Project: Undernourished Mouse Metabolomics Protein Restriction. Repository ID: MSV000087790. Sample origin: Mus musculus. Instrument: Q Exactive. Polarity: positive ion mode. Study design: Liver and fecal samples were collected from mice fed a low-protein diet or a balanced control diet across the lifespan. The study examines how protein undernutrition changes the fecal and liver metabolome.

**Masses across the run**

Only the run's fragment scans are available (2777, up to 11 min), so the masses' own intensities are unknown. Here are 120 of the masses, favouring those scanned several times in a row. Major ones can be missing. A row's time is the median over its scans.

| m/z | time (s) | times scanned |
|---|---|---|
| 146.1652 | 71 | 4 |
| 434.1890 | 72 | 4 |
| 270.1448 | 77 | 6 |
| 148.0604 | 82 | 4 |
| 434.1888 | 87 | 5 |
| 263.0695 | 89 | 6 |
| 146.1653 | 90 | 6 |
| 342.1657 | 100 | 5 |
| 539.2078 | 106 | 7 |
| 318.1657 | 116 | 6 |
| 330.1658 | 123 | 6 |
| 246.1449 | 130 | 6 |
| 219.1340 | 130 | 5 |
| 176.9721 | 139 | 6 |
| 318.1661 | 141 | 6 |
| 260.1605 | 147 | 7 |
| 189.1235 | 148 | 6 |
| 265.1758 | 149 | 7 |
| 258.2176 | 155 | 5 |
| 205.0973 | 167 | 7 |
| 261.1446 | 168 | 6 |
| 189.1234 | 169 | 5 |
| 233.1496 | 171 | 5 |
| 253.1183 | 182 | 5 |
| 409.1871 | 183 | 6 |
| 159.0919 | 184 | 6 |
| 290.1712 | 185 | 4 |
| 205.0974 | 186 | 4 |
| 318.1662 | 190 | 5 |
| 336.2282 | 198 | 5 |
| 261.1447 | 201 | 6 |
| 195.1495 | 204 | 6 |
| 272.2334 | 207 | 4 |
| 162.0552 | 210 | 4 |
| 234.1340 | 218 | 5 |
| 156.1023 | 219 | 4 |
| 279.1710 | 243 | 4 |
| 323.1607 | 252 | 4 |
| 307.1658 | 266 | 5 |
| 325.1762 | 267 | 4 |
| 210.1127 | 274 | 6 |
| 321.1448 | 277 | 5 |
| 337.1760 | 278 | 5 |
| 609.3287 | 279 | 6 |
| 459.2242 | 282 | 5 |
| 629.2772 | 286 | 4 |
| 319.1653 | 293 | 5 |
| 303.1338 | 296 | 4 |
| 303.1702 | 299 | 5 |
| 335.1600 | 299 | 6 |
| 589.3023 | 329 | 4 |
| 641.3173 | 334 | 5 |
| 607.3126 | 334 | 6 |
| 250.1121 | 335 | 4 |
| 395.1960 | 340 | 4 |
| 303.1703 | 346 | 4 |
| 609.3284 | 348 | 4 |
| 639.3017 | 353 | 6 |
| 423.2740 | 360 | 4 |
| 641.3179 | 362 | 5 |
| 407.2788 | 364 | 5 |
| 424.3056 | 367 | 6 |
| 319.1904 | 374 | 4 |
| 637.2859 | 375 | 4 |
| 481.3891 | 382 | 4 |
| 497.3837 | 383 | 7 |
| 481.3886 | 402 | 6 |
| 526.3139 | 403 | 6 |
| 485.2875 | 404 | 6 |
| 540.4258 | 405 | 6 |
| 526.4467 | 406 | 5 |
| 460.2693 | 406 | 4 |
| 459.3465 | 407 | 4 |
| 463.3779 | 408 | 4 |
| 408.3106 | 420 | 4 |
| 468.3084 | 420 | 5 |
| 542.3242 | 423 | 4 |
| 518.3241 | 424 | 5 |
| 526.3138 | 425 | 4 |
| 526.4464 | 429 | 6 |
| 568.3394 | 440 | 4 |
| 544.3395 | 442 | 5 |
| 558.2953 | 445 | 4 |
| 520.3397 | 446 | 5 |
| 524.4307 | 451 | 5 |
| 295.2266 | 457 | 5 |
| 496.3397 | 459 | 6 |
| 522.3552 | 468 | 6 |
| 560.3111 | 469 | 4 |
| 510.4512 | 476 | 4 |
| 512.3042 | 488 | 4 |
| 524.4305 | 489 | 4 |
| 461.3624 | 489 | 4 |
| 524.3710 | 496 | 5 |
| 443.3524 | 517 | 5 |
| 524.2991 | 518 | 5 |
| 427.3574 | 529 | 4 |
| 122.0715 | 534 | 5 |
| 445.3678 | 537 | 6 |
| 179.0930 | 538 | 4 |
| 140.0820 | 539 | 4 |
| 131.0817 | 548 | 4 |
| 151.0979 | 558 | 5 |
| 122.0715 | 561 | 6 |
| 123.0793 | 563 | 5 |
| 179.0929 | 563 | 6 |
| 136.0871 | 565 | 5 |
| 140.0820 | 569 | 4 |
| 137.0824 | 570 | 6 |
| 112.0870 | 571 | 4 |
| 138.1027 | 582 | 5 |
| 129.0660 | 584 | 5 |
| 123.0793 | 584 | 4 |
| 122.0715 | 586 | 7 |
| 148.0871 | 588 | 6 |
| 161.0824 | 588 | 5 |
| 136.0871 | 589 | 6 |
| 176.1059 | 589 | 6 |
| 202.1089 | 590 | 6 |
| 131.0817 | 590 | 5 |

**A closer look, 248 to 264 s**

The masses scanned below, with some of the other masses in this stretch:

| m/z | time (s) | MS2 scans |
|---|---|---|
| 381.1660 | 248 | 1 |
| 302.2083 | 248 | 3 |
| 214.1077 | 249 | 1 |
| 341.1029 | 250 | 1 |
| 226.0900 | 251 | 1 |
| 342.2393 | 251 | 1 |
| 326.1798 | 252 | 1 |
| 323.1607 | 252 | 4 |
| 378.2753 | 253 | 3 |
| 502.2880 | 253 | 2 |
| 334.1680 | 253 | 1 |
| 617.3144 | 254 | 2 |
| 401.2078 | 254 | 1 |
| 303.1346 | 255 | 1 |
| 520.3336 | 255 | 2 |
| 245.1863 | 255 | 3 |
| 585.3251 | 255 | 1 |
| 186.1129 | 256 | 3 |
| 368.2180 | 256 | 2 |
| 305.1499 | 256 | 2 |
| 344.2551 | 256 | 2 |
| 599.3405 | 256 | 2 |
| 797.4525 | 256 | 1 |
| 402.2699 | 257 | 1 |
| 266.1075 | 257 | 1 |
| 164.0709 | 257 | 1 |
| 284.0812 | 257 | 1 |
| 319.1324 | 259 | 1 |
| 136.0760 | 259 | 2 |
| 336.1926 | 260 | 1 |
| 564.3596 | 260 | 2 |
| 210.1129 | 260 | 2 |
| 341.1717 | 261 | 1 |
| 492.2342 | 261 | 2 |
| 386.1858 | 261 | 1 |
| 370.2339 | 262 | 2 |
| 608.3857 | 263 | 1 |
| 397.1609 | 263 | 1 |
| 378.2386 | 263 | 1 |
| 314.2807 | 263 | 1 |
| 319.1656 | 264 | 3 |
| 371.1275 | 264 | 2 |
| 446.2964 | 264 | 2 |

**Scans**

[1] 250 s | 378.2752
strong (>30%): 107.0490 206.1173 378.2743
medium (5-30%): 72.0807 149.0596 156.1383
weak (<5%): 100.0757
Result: C21H36N3O3+; most likely C21H35N3O3 as [M+H]+. No structure assigned. Class: Phenols.
Peaks: 72.0807 C4H10N+; 100.0757 C5H10NO+; 107.0490 C7H7O+; 149.0596 C9H9O2+; 156.1383 C9H18NO+; 206.1173 C12H16NO2+; 378.2743 C21H36N3O3+ precursor
Candidates for C21H35N3O3 [M+H]+, with the chance of each: 0.14 CCCCC(=O)NCCCCNCCCNC(=O)CCc1ccc(O)cc1 (in silico); 0.86 other

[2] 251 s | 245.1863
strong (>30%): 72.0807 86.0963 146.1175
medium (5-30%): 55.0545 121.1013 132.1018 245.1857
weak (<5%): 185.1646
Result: C12H25N2O3+; most likely C12H24N2O3 as [M+H]+. No structure assigned. Class: Carboxylic acids and derivatives.
Peaks: 55.0545 C4H7+; 72.0807 C4H10N+; 86.0963 C5H12N+; 121.1013 C9H13+; 132.1018 C6H14NO2+; 146.1175 C7H16NO2+ (loss of C5H9NO); 185.1646 C10H21N2O+ (loss of C2H4O2); 245.1857 C12H25N2O3+ precursor

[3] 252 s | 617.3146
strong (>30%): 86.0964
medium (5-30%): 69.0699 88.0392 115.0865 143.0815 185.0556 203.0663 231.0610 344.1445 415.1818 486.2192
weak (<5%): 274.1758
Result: C26H45N6O11+; most likely C26H44N6O11 as [M+H]+. No structure assigned.
Peaks: 69.0699 C5H9+; 86.0964 C5H12N+; 88.0392 C3H6NO2+; 115.0865 C5H11N2O+; 143.0815 C6H11N2O2+; 185.0556 C7H9N2O4+; 203.0663 C7H11N2O5+; 231.0610 C8H11N2O6+; 274.1758 C12H24N3O4+; 344.1445 C14H22N3O7+; 415.1818 C17H27N4O8+; 486.2192 C20H32N5O9+

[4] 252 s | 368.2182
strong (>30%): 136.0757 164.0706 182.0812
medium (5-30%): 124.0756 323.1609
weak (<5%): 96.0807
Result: Ion formula probably C18H30N3O5+. This ion alone may not settle the call.
Peaks: 96.0807 C6H10N+; 124.0756 C7H10NO+; 136.0757 C8H10NO+; 164.0706 C9H10NO2+; 182.0812 C9H12NO3+; 323.1609 C16H23N2O5+ (loss of C2H7N)

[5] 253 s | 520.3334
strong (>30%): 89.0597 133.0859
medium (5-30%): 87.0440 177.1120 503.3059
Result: C22H46O12, seen as [M+NH4]+. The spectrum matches undecaethylene glycol, OCCOCCOCCOCCOCCOCCOCCOCCOCCOCCOCCO (MSI level 2).
Peaks: 87.0440 C4H7O2+; 89.0597 C4H9O2+ (*CCOCCO); 133.0859 C6H13O3+ (*CCOCCOCCO); 177.1120 C8H17O4+ (*CCOCCOCCOCCO); 503.3059 C22H47O12+ (loss of NH3)

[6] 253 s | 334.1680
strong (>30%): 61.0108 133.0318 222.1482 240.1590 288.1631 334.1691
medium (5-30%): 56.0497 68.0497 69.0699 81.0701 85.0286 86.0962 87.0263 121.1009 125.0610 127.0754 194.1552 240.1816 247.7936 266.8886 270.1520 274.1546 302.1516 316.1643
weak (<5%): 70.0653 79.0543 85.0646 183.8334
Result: C15H28NO5S+; most likely C15H27NO5S as [M+H]+. No structure assigned.
Peaks: 56.0497 C3H6N+; 61.0108 C2H5S+; 68.0497 C4H6N+; 69.0699 C5H9+; 70.0653 C4H8N+; 79.0543 C6H7+; 81.0701 C6H9+; 85.0286 C4H5O2+; 85.0646 C5H9O+; 86.0962 C5H12N+; 87.0263 C4H7S+; 121.1009 C9H13+; 127.0754 C7H11O2+; 133.0318 C5H9O2S+; 222.1482 C13H20NO2+; 240.1590 C13H22NO3+ (loss of C2H6O2S); 270.1520 C14H24NO2S+ (loss of CH2O2 + H2O); 288.1631 C14H26NO3S+ (loss of CH2O2); 334.1691 C15H28NO5S+ precursor
Candidates for C15H27NO5S [M+H]+, with the chance of each: 0.20 CSCCC(NC(=O)CCCCCCCCC(=O)O)C(=O)O (in silico); 0.80 other

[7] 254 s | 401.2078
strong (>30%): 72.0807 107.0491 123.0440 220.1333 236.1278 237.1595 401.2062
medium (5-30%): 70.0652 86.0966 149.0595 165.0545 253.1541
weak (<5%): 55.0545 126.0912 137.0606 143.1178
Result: C22H29N2O5+; most likely C22H28N2O5 as [M+H]+. No structure assigned.
Peaks: 55.0545 C4H7+; 70.0652 C4H8N+; 72.0807 C4H10N+; 86.0966 C5H12N+; 107.0491 C7H7O+; 123.0440 C7H7O2+; 126.0912 C7H12NO+; 137.0606 C8H9O2+; 143.1178 C7H15N2O+; 149.0595 C9H9O2+; 165.0545 C9H9O3+; 220.1333 C13H18NO2+; 236.1278 C13H18NO3+; 237.1595 C13H21N2O2+; 253.1541 C13H21N2O3+; 401.2062 C22H29N2O5+ precursor
Candidates for C22H28N2O5 [M+H]+, with the chance of each: 0.21 O=C(CCc1ccc(O)cc1)NCCCCNC(=O)CCc1ccc(O)c(O)c1 (in silico); 0.79 other

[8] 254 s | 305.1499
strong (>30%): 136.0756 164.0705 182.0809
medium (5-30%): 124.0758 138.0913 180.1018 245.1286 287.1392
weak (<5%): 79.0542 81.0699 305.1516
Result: The ion is C16H21N2O4+.
Peaks: 79.0542 C6H7+; 81.0699 C6H9+; 124.0758 C7H10NO+; 136.0756 C8H10NO+; 138.0913 C8H12NO+; 164.0705 C9H10NO2+; 180.1018 C10H14NO2+; 182.0809 C9H12NO3+; 245.1286 C14H17N2O2+ (loss of C2H4O2); 287.1392 C16H19N2O3+ (loss of H2O); 305.1516 C16H21N2O4+ precursor

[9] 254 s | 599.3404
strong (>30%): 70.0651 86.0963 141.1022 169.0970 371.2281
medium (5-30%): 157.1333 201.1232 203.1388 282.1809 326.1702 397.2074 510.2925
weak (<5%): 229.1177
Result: C27H47N6O9+; most likely C27H46N6O9 as [M+H]+. No structure assigned.
Peaks: 70.0651 C4H8N+; 86.0963 C5H12N+; 141.1022 C7H13N2O+; 157.1333 C8H17N2O+; 169.0970 C8H13N2O2+; 201.1232 C9H17N2O3+; 203.1388 C9H19N2O3+; 229.1177 C10H17N2O4+; 282.1809 C14H24N3O3+; 326.1702 C15H24N3O5+; 397.2074 C18H29N4O6+; 510.2925 C24H40N5O7+ (loss of C3H7NO2)

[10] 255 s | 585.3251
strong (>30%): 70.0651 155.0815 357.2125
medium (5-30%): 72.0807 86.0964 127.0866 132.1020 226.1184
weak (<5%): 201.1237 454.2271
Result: C26H45N6O9+; most likely C26H44N6O9 as [M+H]+. No structure assigned.
Peaks: 70.0651 C4H8N+; 72.0807 C4H10N+; 86.0964 C5H12N+; 127.0866 C6H11N2O+; 132.1020 C6H14NO2+; 155.0815 C7H11N2O2+; 201.1237 C9H17N2O3+; 226.1184 C10H16N3O3+

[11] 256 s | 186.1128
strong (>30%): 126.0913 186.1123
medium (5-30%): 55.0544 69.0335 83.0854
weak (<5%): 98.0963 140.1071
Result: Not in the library, but it fragments like Levetiracetam acid (CCC(C(=O)O)N1CCCC1=O) offset by +14.0157 = +CH2. So [M+H]+ of C9H15NO3. Likely change: one more CH2 (methylated form or homolog). The formula is firmer than the structure.
Peaks: 55.0544 C4H7+; 69.0335 C4H5O+; 83.0854 C6H11+; 98.0963 C6H12N+ (loss of C3H4O3); 126.0913 C7H12NO+ (loss of C2H4O2); 140.1071 C8H14NO+ (loss of CH2O2); 186.1123 C9H16NO3+ precursor

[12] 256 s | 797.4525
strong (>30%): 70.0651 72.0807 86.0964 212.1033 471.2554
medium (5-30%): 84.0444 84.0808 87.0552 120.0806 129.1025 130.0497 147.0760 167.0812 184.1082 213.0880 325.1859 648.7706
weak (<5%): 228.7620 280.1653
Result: C35H61N10O11+; most likely C35H60N10O11 as [M+H]+. No structure assigned. This scan alone may not settle the call.
Peaks: 70.0651 C4H8N+; 72.0807 C4H10N+; 84.0444 C4H6NO+; 84.0808 C5H10N+; 86.0964 C5H12N+; 87.0552 C3H7N2O+; 120.0806 C8H10N+; 129.1025 C6H13N2O+; 130.0497 C5H8NO3+; 147.0760 C5H11N2O3+; 167.0812 C8H11N2O2+; 184.1082 C8H14N3O2+; 212.1033 C9H14N3O3+; 213.0880 C10H9N6+; 280.1653 C14H22N3O3+

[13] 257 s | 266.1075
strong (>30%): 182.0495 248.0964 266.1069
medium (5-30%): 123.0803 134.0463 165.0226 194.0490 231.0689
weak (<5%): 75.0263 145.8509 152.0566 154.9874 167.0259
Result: Likely CSc1nc(NCC=C(C)CO)c2[nH]cnc2n1 (C11H15N5OS, [M+H]+). Class: Imidazopyrimidines.
Peaks: 75.0263 C3H7S+; 123.0803 C8H11O+; 134.0463 C5H4N5+; 152.0566 C5H6N5O+; 165.0226 C6H5N4S+ (*c1nc(SC)nc2nc[nH]c12); 182.0495 C6H8N5S+ (*Nc1nc(SC)nc2nc[nH]c12); 194.0490 C7H8N5S+ (*CNc1nc(SC)nc2nc[nH]c12); 231.0689 C11H11N4S+ (loss of H2O + NH3); 248.0964 C11H14N5S+ (loss of H2O); 266.1069 C11H16N5OS+ precursor
Candidates for C11H15N5OS [M+H]+, with the chance of each: 0.78 CSc1nc(NCC=C(C)CO)c2[nH]cnc2n1; 0.22 other

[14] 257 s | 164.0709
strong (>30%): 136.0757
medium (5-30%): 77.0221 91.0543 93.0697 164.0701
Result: C9H10NO2+; most likely C9H9NO2 as [M+H]+. No structure assigned.
Peaks: 91.0543 C7H7+ (loss of C2H3NO2); 93.0697 C7H9+ (loss of C2HNO2); 136.0757 C8H10NO+ (loss of CO); 164.0701 C9H10NO2+ precursor

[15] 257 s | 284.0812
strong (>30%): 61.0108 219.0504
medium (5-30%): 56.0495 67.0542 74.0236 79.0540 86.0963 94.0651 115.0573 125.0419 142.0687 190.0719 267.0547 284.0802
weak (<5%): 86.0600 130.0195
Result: Formula C10H13N5O3S ([M+H]+), rings plus double bonds: 7. No structure assigned.
Peaks: 56.0495 C3H6N+; 61.0108 C2H5S+; 67.0542 C5H7+; 74.0236 C2H4NO2+; 79.0540 C6H7+; 86.0600 C4H8NO+; 94.0651 C6H8N+; 115.0573 C6H11S+; 125.0419 C7H9S+; 142.0687 C7H12NS+; 190.0719 C8H8N5O+ (loss of C2H6O2S); 219.0504 C9H7N4O3+; 267.0547 C10H11N4O3S+ (loss of NH3); 284.0802 C10H14N5O3S+ precursor

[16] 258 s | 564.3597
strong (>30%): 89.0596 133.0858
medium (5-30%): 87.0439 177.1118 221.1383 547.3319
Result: C24H50O13, seen as [M+NH4]+. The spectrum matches dodecaethylene glycol, OCCOCCOCCOCCOCCOCCOCCOCCOCCOCCOCCOCCO (MSI level 2).
Peaks: 87.0439 C4H7O2+; 89.0596 C4H9O2+ (*CCOCCO); 133.0858 C6H13O3+ (*CCOCCOCCO); 177.1118 C8H17O4+ (*CCOCCOCCOCCO); 221.1383 C10H21O5+ (*CCOCCOCCOCCOCCO); 547.3319 C24H51O13+ (loss of NH3)

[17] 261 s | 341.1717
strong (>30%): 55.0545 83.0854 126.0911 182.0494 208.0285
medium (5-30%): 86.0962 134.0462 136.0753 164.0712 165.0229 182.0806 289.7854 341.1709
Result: Fragments with one fitting formula: 136.0753 C8H10NO+, 134.0462 C5H4N5+, 126.0911 C7H12NO+, 86.0962 C5H12N+, 83.0854 C6H11+, 55.0545 C4H7+.

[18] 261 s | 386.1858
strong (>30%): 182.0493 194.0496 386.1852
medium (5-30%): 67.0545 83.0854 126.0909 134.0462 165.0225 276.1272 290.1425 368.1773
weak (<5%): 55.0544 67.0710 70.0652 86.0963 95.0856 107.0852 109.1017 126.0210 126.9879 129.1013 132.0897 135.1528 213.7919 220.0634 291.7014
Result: Ranked ion formulas (unconfirmed): C16H28N5O4S+, score 0.34. Fragments with one fitting formula: 134.0462 C5H4N5+, 109.1017 C8H13+, 107.0852 C8H11+, 95.0856 C7H11+, 86.0963 C5H12N+, 83.0854 C6H11+, 70.0652 C4H8N+, 67.0545 C5H7+, 55.0544 C4H7+.

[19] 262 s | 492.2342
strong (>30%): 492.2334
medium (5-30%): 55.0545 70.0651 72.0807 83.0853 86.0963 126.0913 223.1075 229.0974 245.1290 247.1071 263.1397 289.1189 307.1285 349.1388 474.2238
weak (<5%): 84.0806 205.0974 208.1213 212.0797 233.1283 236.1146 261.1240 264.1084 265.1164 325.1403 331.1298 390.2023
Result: Ranked ion formulas (unconfirmed): C24H34N3O8+, score 0.80. Top candidate: [M+H]+ of C24H33N3O8. If C24H34N3O8+: fragments: 474.2238 C24H32N3O7+, 390.2023 C20H28N3O5+, 349.1388 C17H21N2O6+, 331.1298 C17H19N2O5+, 325.1403 C15H21N2O6+, 307.1285 C15H19N2O5+, 289.1189 C15H17N2O4+, 264.1084 C10H18NO7+, 263.1397 C14H19N2O3+, 261.1240 C14H17N2O3+, 247.1071 C13H15N2O3+, 245.1290 C14H17N2O2+, 233.1283 C13H17N2O2+, 229.0974 C13H13N2O2+, 223.1075 C11H15N2O3+, 205.0974 C11H13N2O2+, 126.0913 C7H12NO+, 86.0963 C5H12N+, 84.0806 C5H10N+, 83.0853 C6H11+, 72.0807 C4H10N+, 70.0651 C4H8N+, 55.0545 C4H7+. Precursor loses H2O to 474.2238.

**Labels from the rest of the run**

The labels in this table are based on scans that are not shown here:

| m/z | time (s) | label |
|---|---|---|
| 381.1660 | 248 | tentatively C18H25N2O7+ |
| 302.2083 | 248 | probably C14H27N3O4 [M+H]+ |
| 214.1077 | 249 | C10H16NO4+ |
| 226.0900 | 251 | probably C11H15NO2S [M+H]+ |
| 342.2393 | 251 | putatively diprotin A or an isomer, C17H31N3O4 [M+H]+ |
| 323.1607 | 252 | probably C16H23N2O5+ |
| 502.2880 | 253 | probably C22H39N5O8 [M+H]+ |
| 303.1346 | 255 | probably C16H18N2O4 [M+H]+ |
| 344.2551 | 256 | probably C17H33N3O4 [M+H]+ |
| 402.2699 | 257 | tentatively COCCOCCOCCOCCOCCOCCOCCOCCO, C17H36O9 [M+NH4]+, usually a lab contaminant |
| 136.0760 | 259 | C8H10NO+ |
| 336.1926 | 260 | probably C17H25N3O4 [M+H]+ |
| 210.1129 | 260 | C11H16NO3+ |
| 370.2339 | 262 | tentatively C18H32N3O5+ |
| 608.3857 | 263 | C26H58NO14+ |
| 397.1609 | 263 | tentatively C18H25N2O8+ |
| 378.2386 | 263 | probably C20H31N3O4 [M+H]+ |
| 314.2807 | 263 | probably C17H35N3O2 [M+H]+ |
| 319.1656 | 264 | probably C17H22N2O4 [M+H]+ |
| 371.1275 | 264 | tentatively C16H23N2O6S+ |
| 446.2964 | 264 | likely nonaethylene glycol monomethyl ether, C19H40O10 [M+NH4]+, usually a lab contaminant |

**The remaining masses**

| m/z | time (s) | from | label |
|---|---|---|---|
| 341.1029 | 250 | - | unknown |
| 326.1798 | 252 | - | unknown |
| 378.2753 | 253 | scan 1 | probably C21H35N3O3 [M+H]+ |
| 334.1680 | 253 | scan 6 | probably C15H27NO5S [M+H]+ |
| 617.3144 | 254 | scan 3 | probably C26H44N6O11 [M+H]+ |
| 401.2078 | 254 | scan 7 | probably C22H28N2O5 [M+H]+ |
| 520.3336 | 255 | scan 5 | putatively undecaethylene glycol, C22H46O12 [M+NH4]+, usually a lab contaminant |
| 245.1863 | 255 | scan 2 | probably C12H24N2O3 [M+H]+ |
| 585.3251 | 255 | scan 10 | probably C26H44N6O9 [M+H]+ |
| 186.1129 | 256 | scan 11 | probably C9H15NO3 [M+H]+ |
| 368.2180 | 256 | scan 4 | tentatively C18H30N3O5+ |
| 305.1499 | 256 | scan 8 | C16H21N2O4+ |
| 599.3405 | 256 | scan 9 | probably C27H46N6O9 [M+H]+ |
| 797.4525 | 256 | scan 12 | probably C35H60N10O11 [M+H]+ |
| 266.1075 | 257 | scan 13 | likely CSc1nc(NCC=C(C)CO)c2[nH]cnc2n1, C11H15N5OS [M+H]+ |
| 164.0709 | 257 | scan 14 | probably C9H9NO2 [M+H]+ |
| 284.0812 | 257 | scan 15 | probably C10H13N5O3S [M+H]+ |
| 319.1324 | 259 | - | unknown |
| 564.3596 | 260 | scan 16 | putatively dodecaethylene glycol, C24H50O13 [M+NH4]+, usually a lab contaminant |
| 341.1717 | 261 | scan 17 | unknown |
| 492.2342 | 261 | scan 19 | unknown |
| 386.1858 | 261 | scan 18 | unknown |